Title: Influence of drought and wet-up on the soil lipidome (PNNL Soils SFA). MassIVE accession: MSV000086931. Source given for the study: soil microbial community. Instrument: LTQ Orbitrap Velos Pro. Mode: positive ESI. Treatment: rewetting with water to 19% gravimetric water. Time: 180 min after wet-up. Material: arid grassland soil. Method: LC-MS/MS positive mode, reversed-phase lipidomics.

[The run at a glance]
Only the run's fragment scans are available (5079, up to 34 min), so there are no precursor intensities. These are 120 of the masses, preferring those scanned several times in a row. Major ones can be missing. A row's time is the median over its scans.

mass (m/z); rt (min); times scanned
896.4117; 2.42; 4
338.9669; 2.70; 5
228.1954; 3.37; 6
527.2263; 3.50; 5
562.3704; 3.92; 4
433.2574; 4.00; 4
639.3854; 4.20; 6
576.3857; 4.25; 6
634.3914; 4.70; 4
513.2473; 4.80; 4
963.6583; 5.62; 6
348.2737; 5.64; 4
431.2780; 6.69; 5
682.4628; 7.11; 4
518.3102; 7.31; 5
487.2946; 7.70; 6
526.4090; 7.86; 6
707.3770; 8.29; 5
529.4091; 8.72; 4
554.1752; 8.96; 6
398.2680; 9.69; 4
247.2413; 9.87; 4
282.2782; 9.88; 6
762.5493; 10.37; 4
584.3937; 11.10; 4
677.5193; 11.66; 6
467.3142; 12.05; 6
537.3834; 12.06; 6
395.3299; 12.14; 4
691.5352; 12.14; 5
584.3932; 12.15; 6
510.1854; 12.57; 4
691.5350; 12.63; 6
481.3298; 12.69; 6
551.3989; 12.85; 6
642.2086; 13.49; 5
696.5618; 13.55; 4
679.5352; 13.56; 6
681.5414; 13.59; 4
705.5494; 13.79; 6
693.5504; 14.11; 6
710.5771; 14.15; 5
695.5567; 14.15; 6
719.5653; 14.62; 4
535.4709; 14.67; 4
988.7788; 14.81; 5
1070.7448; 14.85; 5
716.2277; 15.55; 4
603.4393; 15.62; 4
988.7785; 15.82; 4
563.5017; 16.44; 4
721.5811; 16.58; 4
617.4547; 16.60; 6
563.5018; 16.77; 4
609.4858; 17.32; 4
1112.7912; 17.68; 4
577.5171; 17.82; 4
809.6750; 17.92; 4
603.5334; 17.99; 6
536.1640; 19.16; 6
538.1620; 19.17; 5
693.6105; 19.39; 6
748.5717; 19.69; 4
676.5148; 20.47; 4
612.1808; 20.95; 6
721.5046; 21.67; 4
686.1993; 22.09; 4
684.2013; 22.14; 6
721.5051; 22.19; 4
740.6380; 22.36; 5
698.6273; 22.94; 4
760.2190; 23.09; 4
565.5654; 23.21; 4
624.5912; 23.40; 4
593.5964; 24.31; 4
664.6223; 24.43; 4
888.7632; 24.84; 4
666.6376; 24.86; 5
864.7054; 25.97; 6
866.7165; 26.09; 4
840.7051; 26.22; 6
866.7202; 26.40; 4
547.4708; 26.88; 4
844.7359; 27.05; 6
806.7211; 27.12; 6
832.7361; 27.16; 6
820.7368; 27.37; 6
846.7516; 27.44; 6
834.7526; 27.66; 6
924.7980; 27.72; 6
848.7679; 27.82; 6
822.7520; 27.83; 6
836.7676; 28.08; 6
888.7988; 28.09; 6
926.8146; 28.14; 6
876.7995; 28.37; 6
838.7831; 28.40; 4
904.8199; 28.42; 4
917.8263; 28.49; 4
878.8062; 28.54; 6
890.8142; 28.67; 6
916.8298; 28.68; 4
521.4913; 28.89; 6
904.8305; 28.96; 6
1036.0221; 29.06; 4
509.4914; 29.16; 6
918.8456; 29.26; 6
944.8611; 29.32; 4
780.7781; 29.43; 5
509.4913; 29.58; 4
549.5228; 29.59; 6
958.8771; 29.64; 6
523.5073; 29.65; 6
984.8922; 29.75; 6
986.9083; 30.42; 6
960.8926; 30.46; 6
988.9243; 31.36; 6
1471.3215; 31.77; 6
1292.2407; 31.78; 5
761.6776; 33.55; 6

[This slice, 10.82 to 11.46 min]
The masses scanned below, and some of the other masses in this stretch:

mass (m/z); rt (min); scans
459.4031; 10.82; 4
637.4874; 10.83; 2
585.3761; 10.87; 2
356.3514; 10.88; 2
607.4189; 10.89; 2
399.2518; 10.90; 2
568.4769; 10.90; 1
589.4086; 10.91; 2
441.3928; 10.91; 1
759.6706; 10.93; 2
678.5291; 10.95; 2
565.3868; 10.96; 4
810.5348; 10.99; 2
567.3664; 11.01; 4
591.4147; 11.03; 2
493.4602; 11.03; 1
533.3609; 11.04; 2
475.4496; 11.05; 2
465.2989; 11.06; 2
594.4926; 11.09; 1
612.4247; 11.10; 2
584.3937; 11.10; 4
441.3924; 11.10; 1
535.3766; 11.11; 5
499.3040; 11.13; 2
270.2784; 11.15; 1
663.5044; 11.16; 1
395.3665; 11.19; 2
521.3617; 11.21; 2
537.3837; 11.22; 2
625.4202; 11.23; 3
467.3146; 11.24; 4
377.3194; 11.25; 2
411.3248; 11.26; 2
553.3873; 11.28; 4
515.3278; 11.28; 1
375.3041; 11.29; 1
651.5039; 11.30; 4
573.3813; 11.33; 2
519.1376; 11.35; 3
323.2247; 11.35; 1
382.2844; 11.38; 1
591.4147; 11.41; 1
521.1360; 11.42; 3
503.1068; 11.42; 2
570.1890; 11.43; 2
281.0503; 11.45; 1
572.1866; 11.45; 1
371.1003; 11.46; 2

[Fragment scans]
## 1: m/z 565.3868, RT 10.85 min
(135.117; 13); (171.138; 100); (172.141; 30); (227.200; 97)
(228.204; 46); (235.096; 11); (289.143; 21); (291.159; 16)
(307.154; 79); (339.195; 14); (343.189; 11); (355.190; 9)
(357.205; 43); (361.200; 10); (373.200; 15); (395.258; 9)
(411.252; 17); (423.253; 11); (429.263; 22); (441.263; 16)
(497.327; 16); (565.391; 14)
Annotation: Best ion formula, uncertain: C36H53O5+. (p = 0.74).
Fragment ions:
- 135.117: C10H15+
- 171.138: C10H19O2+
- 227.200: C14H27O2+
- 235.096: C13H15O4+
- 289.143: C17H21O4+
- 291.159: C17H23O4+
- 307.154: C17H23O5+
- 339.195: C22H27O3+
- 343.189: C21H27O4+
- 355.190: C22H27O4+
- 357.205: C22H29O4+
- 361.200: C21H29O5+
- 373.200: C22H29O5+ loss of C14H24
- 395.258: C26H35O3+ loss of C10H18O2
- 411.252: C26H35O4+ loss of C10H18O
- 423.253: C27H35O4+ loss of C9H18O
- 429.263: C26H37O5+ loss of C10H16
- 441.263: C27H37O5+ loss of C9H16
- 497.327: C31H45O5+ loss of C5H8
- 565.391: precursor

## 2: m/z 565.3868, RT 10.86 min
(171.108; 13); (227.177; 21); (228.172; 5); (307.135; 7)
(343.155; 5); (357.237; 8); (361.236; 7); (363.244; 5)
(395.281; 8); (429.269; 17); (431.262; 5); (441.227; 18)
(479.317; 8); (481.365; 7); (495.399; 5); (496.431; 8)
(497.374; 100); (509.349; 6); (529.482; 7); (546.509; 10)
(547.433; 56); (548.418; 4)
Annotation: Best ion formula, uncertain: C36H53O5+. A better scan would help confirm this. Much of the strong signal is not assigned to this ion.

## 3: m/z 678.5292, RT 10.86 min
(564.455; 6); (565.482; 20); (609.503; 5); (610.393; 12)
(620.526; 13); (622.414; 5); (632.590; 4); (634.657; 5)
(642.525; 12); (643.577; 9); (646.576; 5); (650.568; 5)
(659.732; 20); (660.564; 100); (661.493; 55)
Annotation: Reads as inorganic or metal-containing ion. (p = 0.65)

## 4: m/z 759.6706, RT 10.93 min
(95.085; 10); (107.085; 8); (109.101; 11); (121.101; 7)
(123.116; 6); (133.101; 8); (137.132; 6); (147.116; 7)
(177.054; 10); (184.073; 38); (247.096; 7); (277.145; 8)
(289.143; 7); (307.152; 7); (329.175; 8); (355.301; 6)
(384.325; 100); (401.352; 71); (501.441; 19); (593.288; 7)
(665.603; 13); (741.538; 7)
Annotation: Fragments with one fitting formula: 137.132 C10H17+, 133.101 C10H13+, 123.116 C9H15+, 121.101 C9H13+, 109.101 C8H13+, 107.085 C8H11+, 95.085 C7H11+. Ranked ion formulas (unconfirmed): C44H92N2O5P+, score 0.12.

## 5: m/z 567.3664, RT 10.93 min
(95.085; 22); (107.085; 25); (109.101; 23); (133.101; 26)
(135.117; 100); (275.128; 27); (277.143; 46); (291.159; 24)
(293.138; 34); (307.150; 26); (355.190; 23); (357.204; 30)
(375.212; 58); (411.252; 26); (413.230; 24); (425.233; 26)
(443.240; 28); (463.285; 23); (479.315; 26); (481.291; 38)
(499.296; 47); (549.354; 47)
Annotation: Fragments with one fitting formula: 135.117 C10H15+, 133.101 C10H13+, 109.101 C8H13+, 107.085 C8H11+, 95.085 C7H11+.

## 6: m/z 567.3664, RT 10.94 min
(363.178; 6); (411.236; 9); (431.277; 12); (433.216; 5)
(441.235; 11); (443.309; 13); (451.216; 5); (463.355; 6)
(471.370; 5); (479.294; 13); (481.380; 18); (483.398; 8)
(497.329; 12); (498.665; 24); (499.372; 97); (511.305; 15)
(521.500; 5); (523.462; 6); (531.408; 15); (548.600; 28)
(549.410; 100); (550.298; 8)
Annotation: Best ion formula, uncertain: C35H51O6+. A better scan would help confirm this. Much of the strong signal is not assigned to this ion.

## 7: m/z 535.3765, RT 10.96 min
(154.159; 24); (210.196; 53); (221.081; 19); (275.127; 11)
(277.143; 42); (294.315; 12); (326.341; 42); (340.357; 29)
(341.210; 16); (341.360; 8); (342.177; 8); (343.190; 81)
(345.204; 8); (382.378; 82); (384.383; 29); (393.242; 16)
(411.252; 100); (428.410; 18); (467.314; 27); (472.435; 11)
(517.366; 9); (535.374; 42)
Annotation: Best ion formula, uncertain: C35H51O4+. (p = 0.75). Likely class: Prenol lipids. A better scan would help confirm this.
Fragment ions:
- 221.081: C12H13O4+
- 275.127: C16H19O4+
- 277.143: C16H21O4+
- 341.210: C22H29O3+ loss of C13H22O
- 343.190: C21H27O4+ loss of C14H24
- 345.204: C21H29O4+ loss of C14H22
- 393.242: C26H33O3+ loss of C9H18O
- 411.252: C26H35O4+ loss of C9H16
- 467.314: C30H43O4+ loss of C5H8
- 517.366: C35H49O3+ loss of H2O
- 535.374: precursor

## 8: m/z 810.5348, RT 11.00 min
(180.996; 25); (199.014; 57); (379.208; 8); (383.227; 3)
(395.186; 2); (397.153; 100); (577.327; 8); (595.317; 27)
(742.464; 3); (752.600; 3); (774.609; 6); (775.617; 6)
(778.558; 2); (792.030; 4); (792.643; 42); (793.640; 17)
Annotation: The ion is C44H76NO12+. A better scan would help confirm this.

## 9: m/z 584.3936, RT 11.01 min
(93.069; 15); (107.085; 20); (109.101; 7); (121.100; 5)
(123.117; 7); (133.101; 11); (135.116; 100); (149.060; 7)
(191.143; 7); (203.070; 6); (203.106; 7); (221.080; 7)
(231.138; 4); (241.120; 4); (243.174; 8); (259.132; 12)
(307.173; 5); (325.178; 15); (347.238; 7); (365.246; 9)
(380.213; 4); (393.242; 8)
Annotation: Best ion formula, uncertain: C35H54NO6+. This ion alone may not settle the call. (p = 0.60).
Fragment ions:
- 93.069: C7H9+
- 107.085: C8H11+
- 109.101: C8H13+
- 121.100: C9H13+
- 123.117: C9H15+
- 133.101: C10H13+
- 135.116: C10H15+
- 149.060: C9H9O2+
- 191.143: C13H19O+
- 203.070: C12H11O3+
- 203.106: C13H15O2+
- 221.080: C12H13O4+
- 231.138: C15H19O2+
- 243.174: C17H23O+
- 259.132: C16H19O3+
- 325.178: C21H25O3+
- 365.246: C25H33O2+
- 393.242: C26H33O3+ loss of C9H21NO3

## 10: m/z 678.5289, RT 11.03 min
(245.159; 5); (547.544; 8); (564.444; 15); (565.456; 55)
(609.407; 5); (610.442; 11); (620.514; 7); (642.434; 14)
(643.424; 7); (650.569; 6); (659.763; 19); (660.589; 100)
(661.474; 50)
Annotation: Reads as inorganic or metal-containing ion. A better scan would help confirm this. (p = 0.76)

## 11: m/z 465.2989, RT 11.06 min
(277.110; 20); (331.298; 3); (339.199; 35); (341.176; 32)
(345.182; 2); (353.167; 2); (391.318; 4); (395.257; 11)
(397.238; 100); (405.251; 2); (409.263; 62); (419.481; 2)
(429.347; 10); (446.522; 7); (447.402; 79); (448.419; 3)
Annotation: Best ion formula, uncertain: C30H41O4+. A better scan would help confirm this. Much of the strong signal is not assigned to this ion.

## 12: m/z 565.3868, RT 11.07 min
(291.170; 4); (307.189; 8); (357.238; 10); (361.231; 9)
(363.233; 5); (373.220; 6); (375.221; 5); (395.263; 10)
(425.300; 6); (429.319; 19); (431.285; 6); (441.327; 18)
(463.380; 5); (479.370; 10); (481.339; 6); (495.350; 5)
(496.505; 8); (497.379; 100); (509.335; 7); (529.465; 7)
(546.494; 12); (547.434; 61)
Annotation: Best ion formula, uncertain: C36H53O5+. A better scan would help confirm this.

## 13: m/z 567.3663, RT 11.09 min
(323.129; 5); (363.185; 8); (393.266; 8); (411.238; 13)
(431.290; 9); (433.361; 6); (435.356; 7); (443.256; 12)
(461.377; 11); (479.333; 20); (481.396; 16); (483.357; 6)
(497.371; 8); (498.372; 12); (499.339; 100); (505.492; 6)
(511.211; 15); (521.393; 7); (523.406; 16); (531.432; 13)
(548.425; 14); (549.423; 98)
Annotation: Best ion formula, uncertain: C35H51O6+. A better scan would help confirm this. Much of the strong signal is not assigned to this ion.

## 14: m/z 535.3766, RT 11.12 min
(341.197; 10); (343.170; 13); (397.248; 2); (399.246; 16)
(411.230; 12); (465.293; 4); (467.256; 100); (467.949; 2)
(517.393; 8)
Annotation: Best ion formula, uncertain: C35H51O4+. A better scan would help confirm this. Much of the strong signal is not assigned to this ion.

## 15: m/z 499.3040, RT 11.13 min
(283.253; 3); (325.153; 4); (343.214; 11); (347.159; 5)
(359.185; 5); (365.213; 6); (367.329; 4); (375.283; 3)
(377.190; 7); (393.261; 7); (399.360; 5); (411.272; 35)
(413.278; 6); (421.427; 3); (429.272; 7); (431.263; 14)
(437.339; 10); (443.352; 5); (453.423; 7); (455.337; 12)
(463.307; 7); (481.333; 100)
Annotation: The ion is C30H43O6+. A better scan would help confirm this. Much of the strong signal is not assigned to this ion.

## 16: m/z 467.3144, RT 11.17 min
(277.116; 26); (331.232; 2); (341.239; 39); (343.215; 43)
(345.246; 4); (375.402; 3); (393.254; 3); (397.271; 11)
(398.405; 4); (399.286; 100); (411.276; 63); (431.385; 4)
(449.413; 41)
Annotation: Best ion formula, uncertain: C30H43O4+. A better scan would help confirm this. Much of the strong signal is not assigned to this ion.

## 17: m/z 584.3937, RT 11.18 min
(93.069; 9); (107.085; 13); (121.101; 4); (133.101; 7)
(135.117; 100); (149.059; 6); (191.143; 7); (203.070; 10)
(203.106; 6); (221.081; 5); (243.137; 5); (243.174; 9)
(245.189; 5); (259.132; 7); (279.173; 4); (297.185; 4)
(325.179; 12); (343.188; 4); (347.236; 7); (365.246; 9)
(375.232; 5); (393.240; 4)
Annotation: Ranked ion formulas (unconfirmed): C35H54NO6+, score 0.76. Assuming C35H54NO6+: fragment formulas: 365.246 C25H33O2+, 347.236 C25H31O+, 325.179 C21H25O3+, 297.185 C20H25O2+, 259.132 C16H19O3+, 245.189 C17H25O+, 243.174 C17H23O+, 243.137 C16H19O2+, 221.081 C12H13O4+, 203.106 C13H15O2+, 203.070 C12H11O3+, 191.143 C13H19O+, 149.059 C9H9O2+, 135.117 C10H15+, 133.101 C10H13+, 107.085 C8H11+, 93.069 C7H9+.

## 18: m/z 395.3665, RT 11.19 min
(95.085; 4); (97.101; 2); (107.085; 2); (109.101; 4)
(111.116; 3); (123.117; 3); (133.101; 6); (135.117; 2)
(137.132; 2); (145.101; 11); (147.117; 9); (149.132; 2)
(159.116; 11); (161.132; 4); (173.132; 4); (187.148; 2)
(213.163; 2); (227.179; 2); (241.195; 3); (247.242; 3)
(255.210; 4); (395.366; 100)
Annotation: Best ion formula, uncertain: C29H47+. (p = 0.88). Likely class: Steroids and steroid derivatives.
Fragment ions:
- 95.085: C7H11+
- 97.101: C7H13+
- 107.085: C8H11+
- 109.101: C8H13+
- 111.116: C8H15+
- 123.117: C9H15+
- 133.101: C10H13+
- 135.117: C10H15+
- 137.132: C10H17+
- 145.101: C11H13+
- 147.117: C11H15+
- 149.132: C11H17+
- 159.116: C12H15+
- 161.132: C12H17+
- 173.132: C13H17+
- 187.148: C14H19+
- 213.163: C16H21+ loss of C13H26
- 227.179: C17H23+ loss of C12H24
- 241.195: C18H25+ loss of C11H22
- 247.242: C18H31+ loss of C11H16
- 255.210: C19H27+ loss of C10H20
- 395.366: precursor
Candidates, with the chance of each:
- Ikshusterol, CCC(CCC(C)C1CCC2C3C(O)C=C4CC(O)CCC4(C)C3CCC12C)C(C)C as [M+H-2H2O]+, p=0.19
- Stigmast-4-ene-3,6-diol, CCC(CCC(C)C1CCC2C3CC(O)C4=CC(O)CCC4(C)C3CCC12C)C(C)C as [M+H-2H2O]+, p=0.04
- CCC(CCC(C)C1CCC2C3C=CC4=CC=CCC4(C)C3CCC12C)C(C)C as [M+H]+, p=0.04
- other, p=0.73

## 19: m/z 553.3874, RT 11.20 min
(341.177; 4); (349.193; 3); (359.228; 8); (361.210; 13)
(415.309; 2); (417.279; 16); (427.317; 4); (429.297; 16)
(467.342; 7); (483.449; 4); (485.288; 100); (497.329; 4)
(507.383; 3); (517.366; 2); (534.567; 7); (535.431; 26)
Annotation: The ion is C35H53O5+. A better scan would help confirm this. Much of the strong signal is not assigned to this ion.

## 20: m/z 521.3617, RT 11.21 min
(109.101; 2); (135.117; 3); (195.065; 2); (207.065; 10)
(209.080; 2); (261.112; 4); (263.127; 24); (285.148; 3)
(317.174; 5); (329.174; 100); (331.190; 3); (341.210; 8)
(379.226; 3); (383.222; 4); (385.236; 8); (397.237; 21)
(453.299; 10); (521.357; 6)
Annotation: Precursor loses C5H8 to 453.299. Ranked ion formulas (unconfirmed): C34H49O4+, score 0.80. Assuming C34H49O4+: assigned product ions: 453.299 C29H41O4+, 397.237 C25H33O4+, 385.236 C24H33O4+, 341.210 C22H29O3+, 329.174 C20H25O4+, 317.174 C19H25O4+, 263.127 C15H19O4+, 207.065 C11H11O4+.

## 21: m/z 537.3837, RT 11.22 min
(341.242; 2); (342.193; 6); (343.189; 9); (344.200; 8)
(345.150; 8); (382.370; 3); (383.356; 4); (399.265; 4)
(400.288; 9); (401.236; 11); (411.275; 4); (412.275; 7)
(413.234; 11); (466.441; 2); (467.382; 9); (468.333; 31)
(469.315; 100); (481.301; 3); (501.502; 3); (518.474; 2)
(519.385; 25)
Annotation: Best ion formula, uncertain: C35H51O4+. The selected precursor is its M+2 isotope peak.

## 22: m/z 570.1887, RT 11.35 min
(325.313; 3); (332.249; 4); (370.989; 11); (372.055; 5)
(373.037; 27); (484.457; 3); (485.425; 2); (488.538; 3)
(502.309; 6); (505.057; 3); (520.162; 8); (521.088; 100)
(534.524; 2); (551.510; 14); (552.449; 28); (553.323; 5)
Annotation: Best ion formula, uncertain: C28H32N3O8S+. Much of the strong signal is not assigned to this ion.

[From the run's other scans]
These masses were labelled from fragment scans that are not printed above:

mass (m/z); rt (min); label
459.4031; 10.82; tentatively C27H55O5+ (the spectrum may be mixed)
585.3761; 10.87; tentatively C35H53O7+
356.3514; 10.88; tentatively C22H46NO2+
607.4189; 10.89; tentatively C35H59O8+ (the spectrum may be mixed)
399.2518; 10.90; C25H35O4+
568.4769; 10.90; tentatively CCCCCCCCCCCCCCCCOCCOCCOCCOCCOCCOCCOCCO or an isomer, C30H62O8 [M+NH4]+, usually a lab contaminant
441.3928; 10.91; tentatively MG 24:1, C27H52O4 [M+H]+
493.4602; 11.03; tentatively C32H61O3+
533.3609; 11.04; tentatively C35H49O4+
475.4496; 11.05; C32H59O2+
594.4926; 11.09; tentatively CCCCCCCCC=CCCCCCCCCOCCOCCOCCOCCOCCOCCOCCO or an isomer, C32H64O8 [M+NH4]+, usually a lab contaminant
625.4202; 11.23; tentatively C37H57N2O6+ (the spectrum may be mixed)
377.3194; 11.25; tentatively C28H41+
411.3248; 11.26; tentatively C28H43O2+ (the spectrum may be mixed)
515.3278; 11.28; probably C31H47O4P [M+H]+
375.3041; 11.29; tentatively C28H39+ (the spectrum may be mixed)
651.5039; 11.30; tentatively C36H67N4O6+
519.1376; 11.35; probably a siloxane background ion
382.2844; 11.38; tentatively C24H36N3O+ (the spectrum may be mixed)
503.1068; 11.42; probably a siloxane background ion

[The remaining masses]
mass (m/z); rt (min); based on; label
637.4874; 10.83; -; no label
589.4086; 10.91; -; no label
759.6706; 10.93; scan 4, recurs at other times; no label (perhaps background, or a peak's tail)
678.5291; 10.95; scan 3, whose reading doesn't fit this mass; no label
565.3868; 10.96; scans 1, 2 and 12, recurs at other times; tentatively C36H53O5+ (perhaps background, or a peak's tail)
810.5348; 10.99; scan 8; probably C44H76NO12+
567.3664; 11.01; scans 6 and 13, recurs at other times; tentatively C35H51O6+ (the spectrum may be mixed) (perhaps background, or a peak's tail)
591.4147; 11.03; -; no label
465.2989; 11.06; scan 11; tentatively C30H41O4+ (the spectrum may be mixed)
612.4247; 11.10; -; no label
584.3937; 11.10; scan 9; tentatively C35H54NO6+
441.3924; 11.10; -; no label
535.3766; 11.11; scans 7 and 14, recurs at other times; tentatively C35H51O4+ (perhaps background, or a peak's tail)
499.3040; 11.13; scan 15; probably C30H43O6+ (the spectrum may be mixed)
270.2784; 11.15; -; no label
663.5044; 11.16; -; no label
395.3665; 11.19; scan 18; tentatively C29H47+
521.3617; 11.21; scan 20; no label
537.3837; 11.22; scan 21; perhaps an isotope peak of C35H51O4+
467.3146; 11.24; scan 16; tentatively C30H43O4+ (the spectrum may be mixed)
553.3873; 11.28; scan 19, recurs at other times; probably C35H53O5+ (the spectrum may be mixed) (perhaps background, or a peak's tail)
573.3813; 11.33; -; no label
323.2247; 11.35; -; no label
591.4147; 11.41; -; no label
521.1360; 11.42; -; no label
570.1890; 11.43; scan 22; tentatively C28H32N3O8S+ (the spectrum may be mixed)
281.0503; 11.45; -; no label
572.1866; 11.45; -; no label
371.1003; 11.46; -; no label